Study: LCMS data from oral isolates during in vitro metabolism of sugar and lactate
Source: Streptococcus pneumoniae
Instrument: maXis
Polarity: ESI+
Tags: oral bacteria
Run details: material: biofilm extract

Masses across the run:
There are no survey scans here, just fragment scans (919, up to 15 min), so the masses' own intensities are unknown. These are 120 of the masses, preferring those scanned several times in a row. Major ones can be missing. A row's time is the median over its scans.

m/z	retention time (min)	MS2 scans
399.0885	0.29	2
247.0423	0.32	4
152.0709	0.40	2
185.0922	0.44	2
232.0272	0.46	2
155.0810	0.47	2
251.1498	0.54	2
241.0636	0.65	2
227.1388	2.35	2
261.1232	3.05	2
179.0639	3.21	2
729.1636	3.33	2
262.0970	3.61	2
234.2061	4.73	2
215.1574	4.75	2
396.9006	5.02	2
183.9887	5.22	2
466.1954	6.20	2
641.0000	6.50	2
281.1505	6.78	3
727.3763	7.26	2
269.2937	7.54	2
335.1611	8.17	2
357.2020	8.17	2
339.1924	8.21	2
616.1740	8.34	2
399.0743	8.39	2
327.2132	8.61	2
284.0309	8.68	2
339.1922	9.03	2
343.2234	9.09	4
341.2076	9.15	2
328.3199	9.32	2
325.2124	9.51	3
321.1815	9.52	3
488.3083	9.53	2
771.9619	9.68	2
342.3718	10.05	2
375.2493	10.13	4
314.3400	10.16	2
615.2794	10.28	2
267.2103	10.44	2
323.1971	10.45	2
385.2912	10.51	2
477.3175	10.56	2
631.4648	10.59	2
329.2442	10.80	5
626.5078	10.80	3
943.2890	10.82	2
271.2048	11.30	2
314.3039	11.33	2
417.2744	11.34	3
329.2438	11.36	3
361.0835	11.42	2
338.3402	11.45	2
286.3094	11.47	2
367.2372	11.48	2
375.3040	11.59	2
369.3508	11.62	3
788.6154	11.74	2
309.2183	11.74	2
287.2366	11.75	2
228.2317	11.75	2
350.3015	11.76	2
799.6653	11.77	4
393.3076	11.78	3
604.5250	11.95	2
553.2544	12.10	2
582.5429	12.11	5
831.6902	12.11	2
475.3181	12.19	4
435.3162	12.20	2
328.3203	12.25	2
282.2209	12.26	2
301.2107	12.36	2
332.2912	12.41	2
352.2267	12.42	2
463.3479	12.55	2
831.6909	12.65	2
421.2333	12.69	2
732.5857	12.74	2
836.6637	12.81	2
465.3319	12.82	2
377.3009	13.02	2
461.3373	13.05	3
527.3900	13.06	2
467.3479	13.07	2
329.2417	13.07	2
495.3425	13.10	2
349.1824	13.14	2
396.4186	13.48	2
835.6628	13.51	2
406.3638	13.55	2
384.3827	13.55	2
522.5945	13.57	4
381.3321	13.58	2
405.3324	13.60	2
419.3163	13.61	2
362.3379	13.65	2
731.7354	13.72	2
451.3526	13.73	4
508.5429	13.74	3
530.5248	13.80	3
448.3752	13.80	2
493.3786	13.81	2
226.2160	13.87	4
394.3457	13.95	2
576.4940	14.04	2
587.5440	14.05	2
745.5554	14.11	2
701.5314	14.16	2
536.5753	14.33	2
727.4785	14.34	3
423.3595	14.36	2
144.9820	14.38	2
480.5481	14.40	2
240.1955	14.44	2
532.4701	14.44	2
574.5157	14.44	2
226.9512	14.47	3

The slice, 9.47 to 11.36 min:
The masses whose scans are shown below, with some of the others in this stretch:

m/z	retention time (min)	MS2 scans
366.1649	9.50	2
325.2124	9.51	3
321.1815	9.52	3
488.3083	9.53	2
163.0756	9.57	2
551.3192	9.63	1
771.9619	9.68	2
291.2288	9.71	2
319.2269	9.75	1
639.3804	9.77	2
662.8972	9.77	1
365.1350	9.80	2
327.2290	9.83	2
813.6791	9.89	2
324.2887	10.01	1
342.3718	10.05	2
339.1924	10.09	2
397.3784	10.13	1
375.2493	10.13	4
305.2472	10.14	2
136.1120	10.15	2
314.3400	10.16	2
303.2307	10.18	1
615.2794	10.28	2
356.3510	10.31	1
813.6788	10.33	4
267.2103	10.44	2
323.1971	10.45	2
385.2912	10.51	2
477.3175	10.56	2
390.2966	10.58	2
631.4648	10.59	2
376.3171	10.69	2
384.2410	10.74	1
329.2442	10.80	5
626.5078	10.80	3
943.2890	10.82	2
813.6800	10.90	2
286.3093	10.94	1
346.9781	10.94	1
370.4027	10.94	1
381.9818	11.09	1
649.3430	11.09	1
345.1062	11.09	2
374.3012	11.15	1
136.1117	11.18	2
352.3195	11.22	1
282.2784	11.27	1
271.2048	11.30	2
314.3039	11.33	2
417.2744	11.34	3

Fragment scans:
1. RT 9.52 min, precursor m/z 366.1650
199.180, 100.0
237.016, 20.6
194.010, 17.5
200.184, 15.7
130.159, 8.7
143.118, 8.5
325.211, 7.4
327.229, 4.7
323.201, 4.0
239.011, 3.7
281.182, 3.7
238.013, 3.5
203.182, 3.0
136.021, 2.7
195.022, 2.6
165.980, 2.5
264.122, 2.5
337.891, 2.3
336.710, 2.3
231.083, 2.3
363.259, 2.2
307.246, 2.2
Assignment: Fragments: 237.016 C10H9N2OS2+, 199.180 C11H23N2O+. C18H28N3OS2+; most likely C18H27N3OS2 as [M+H]+. No structure assigned. Likely class: Benzothiazoles.

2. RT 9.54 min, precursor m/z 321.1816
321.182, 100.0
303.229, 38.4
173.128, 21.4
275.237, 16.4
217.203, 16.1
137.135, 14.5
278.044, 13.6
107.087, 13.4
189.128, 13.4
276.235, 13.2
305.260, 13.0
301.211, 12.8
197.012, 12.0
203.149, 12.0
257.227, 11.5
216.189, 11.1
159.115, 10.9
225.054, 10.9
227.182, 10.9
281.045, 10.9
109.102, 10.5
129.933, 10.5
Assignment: Small ions: 109.102 C8H13+, 107.087 C8H11+.

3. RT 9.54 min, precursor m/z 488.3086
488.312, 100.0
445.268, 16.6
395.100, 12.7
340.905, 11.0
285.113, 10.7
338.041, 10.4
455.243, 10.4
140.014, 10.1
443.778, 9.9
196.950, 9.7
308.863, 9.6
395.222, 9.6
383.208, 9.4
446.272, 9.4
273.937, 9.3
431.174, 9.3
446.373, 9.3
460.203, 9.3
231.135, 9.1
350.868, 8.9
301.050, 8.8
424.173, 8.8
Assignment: The ion is C23H48NNaO6P+. A better scan would help confirm this.

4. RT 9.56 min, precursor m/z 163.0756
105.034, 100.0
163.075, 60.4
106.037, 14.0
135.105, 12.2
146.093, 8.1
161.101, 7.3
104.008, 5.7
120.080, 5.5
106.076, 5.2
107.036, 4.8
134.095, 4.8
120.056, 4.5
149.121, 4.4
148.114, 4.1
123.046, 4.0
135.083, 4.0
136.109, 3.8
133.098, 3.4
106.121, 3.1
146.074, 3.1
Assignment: C10H11O2+; most likely C10H10O2 as [M+H]+. No structure assigned.
Chance of each structure for C10H10O2 [M+H]+: Benzoylacetone, CC(=O)CC(=O)c1ccccc1: 36%; Allyl benzoate, C=CCOC(=O)c1ccccc1: 8%; 3-methyl-2,4-benzodioxepine, CC1OC=c2ccccc2=CO1: 7%; not listed: 49%

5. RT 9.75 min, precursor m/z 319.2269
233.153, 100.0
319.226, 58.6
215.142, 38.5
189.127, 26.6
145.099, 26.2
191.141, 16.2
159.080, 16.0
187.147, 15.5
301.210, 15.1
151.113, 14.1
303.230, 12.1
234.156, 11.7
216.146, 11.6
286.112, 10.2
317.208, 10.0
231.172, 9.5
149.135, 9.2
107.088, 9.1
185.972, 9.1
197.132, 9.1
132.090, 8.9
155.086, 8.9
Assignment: Assigned ions: 233.153 C15H21O2+, 215.142 C15H19O+. The ion is C20H31O3+.

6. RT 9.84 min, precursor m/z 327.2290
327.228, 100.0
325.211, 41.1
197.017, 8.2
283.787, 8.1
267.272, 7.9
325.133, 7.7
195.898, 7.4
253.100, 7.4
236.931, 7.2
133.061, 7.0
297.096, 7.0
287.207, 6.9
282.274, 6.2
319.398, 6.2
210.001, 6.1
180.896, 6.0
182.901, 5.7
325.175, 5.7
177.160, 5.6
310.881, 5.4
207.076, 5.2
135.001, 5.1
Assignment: No annotation.

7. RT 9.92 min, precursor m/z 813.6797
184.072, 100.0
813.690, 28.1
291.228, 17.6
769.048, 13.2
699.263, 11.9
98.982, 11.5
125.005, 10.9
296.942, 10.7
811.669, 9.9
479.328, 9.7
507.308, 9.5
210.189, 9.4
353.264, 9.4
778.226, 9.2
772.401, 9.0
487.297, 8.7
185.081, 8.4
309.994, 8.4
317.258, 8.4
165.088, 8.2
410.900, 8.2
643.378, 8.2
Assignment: Tentatively the lipid SM 42:2;O2 (C47H93N2O6P, [M+H]+). A better scan would help confirm this.

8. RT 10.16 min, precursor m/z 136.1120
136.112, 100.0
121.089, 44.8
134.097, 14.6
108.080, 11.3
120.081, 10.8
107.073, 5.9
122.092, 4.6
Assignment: Fragment formulas: 120.081 C8H10N+, 108.080 C7H10N+. The ion is C9H14N+.

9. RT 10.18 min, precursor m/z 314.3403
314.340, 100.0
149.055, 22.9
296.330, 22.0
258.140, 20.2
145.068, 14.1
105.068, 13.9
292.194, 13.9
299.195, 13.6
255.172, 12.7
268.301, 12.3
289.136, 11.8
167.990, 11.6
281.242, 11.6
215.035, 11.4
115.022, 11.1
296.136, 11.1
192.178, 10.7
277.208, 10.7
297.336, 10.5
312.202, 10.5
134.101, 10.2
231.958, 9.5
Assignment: Mass differences fit H2O to 296.330. Ion formula probably C20H44NO+. A better scan would help confirm this. Some main peaks are unassigned, so the spectrum may be mixed.

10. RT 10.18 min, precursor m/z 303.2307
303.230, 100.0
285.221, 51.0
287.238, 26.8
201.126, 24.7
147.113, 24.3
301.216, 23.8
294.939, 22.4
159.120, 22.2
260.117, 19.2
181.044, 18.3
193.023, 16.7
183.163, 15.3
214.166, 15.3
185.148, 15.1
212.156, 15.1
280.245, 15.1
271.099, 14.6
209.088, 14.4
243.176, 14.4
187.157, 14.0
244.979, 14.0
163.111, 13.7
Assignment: Assigned ions: 285.221 C20H29O+, 243.176 C17H23O+, 201.126 C14H17O+. Ion formula probably C20H31O2+. Some main peaks are unassigned, so the spectrum may be mixed.

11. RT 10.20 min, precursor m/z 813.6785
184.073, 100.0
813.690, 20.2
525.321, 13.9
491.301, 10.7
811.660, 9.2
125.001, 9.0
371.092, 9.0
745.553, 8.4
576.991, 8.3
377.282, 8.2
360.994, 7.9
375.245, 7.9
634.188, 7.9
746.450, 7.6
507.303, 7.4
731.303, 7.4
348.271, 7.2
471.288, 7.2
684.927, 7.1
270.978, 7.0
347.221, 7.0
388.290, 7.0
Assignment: Ion formula probably C47H94N2O6P+. A better scan would help confirm this.

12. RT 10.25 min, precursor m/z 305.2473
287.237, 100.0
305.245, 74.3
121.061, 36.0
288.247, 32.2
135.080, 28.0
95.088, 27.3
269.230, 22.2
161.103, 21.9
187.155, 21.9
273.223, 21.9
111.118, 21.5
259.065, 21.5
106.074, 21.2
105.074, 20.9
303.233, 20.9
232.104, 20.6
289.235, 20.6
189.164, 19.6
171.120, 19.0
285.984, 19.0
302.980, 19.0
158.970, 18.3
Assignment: Mass differences fit H2O to 287.237. The ion is C18H34NaO2+. Another ion of the same compound would help confirm this.

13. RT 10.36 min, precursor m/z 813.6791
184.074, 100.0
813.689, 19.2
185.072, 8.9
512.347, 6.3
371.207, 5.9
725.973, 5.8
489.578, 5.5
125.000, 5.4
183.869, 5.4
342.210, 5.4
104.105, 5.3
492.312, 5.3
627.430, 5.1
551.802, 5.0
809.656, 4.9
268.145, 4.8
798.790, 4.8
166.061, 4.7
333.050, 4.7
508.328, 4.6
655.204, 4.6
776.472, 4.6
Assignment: Ion formula probably C47H94N2O6P+. A better scan would help confirm this.

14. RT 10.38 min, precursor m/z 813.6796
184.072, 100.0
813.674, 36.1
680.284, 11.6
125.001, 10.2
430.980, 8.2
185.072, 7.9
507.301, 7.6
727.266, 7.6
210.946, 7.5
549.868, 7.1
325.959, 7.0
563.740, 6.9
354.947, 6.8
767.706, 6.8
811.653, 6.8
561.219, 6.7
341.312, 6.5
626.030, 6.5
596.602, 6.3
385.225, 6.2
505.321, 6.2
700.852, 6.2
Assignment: Ion formula probably C47H94N2O6P+. A better scan would help confirm this.

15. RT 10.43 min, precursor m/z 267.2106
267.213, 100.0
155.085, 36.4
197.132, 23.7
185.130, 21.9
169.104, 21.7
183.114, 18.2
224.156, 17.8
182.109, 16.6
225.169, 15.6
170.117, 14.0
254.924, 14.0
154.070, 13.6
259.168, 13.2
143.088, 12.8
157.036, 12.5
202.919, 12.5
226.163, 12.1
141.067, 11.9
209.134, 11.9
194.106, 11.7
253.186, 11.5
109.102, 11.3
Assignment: Ion formula probably C20H27+. A better scan would help confirm this.

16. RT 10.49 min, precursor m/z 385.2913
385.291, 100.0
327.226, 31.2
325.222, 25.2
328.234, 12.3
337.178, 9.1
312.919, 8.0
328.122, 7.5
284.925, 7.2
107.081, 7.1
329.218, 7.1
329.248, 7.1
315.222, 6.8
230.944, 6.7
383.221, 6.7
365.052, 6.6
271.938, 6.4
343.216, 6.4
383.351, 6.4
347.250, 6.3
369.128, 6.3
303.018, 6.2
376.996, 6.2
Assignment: Unassigned.

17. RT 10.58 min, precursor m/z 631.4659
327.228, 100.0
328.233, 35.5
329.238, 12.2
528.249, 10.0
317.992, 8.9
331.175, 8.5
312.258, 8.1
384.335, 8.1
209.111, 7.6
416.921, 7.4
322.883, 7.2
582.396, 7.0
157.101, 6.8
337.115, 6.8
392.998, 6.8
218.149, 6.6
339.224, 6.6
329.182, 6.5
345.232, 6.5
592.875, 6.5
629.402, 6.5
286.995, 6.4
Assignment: Ion formula probably C40H64NaO4+. A better scan would help confirm this.

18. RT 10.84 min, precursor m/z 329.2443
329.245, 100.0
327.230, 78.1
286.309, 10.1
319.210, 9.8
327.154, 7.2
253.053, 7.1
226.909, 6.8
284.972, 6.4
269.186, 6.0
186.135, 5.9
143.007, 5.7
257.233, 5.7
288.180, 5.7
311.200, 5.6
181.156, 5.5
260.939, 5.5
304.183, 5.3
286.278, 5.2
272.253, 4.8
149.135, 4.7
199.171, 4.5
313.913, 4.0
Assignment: Ranked ion formulas (unconfirmed): C17H33N2O4+ 0.15.

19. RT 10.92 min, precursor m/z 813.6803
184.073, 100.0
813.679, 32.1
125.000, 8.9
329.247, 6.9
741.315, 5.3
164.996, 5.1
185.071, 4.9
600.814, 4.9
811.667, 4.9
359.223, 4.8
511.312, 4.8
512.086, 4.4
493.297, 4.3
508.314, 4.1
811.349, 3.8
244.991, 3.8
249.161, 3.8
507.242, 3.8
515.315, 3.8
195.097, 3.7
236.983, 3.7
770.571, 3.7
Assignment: Fragment formulas: 329.247 C22H33O2+, 125.000 C2H6O4P+. Ion formula probably C47H94N2O6P+.

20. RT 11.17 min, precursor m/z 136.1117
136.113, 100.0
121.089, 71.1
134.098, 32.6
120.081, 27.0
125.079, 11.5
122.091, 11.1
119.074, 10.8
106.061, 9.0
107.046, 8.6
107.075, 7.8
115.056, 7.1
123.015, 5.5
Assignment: The ion is C9H14N+.

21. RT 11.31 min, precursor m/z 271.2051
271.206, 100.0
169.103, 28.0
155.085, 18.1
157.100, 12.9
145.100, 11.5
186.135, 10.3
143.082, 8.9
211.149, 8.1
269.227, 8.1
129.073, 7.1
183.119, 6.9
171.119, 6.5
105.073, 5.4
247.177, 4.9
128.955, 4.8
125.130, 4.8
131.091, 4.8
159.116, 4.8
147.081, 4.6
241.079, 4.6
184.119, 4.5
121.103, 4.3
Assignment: Assigned ions: 211.149 C16H19+, 169.103 C13H13+, 159.116 C12H15+, 157.100 C12H13+, 155.085 C12H11+, 145.100 C11H13+. Ion formula probably C19H27O+.

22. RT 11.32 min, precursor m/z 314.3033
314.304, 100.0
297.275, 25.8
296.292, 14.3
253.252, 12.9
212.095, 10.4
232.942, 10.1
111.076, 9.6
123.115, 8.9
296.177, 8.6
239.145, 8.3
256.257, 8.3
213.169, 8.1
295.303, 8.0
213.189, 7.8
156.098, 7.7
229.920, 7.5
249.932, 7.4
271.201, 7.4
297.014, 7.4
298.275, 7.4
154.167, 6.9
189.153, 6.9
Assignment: Mass differences fit NH3 to 297.275, H2O to 296.292. Ion formula probably C19H40NO2+. A better scan would help confirm this.

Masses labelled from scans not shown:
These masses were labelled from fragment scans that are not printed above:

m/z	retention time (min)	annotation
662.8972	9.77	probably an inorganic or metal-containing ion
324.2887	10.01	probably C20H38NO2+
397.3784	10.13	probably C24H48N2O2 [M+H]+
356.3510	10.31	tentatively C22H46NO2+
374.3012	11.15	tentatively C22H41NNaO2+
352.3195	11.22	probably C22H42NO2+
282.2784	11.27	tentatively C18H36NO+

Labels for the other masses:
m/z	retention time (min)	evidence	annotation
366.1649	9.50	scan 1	probably C18H27N3OS2 [M+H]+
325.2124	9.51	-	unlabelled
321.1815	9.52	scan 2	unlabelled
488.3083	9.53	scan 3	probably C23H48NNaO6P+
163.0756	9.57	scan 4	probably C10H10O2 [M+H]+
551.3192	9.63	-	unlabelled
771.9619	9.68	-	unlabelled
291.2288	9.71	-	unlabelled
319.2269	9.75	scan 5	C20H31O3+
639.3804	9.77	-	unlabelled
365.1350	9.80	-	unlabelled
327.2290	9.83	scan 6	unlabelled
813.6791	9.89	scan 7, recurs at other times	tentatively SM 42:2;O2, C47H93N2O6P [M+H]+ (perhaps background, or a peak's tail)
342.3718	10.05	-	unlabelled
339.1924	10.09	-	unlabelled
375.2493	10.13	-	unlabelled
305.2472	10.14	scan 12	probably C18H34NaO2+
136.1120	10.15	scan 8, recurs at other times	C9H14N+ (perhaps background, or a peak's tail)
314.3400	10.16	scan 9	tentatively C20H44NO+ (the spectrum may be mixed)
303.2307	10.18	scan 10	tentatively C20H31O2+ (the spectrum may be mixed)
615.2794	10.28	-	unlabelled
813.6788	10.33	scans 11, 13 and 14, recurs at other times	tentatively C47H94N2O6P+ (perhaps background, or a peak's tail)
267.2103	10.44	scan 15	tentatively C20H27+
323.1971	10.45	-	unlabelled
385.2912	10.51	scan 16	unlabelled
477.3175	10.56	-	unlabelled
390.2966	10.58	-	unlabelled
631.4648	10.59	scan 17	tentatively C40H64NaO4+
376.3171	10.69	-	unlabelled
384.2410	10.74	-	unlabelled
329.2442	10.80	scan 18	unlabelled
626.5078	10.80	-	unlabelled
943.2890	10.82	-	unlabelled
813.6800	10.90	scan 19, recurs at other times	tentatively C47H94N2O6P+ (perhaps background, or a peak's tail)
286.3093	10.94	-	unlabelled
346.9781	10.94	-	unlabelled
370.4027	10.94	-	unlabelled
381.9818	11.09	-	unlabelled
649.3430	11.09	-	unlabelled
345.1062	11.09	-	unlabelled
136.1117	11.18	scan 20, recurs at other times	C9H14N+ (perhaps background, or a peak's tail)
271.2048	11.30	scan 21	tentatively C19H27O+
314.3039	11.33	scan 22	tentatively C19H40NO2+
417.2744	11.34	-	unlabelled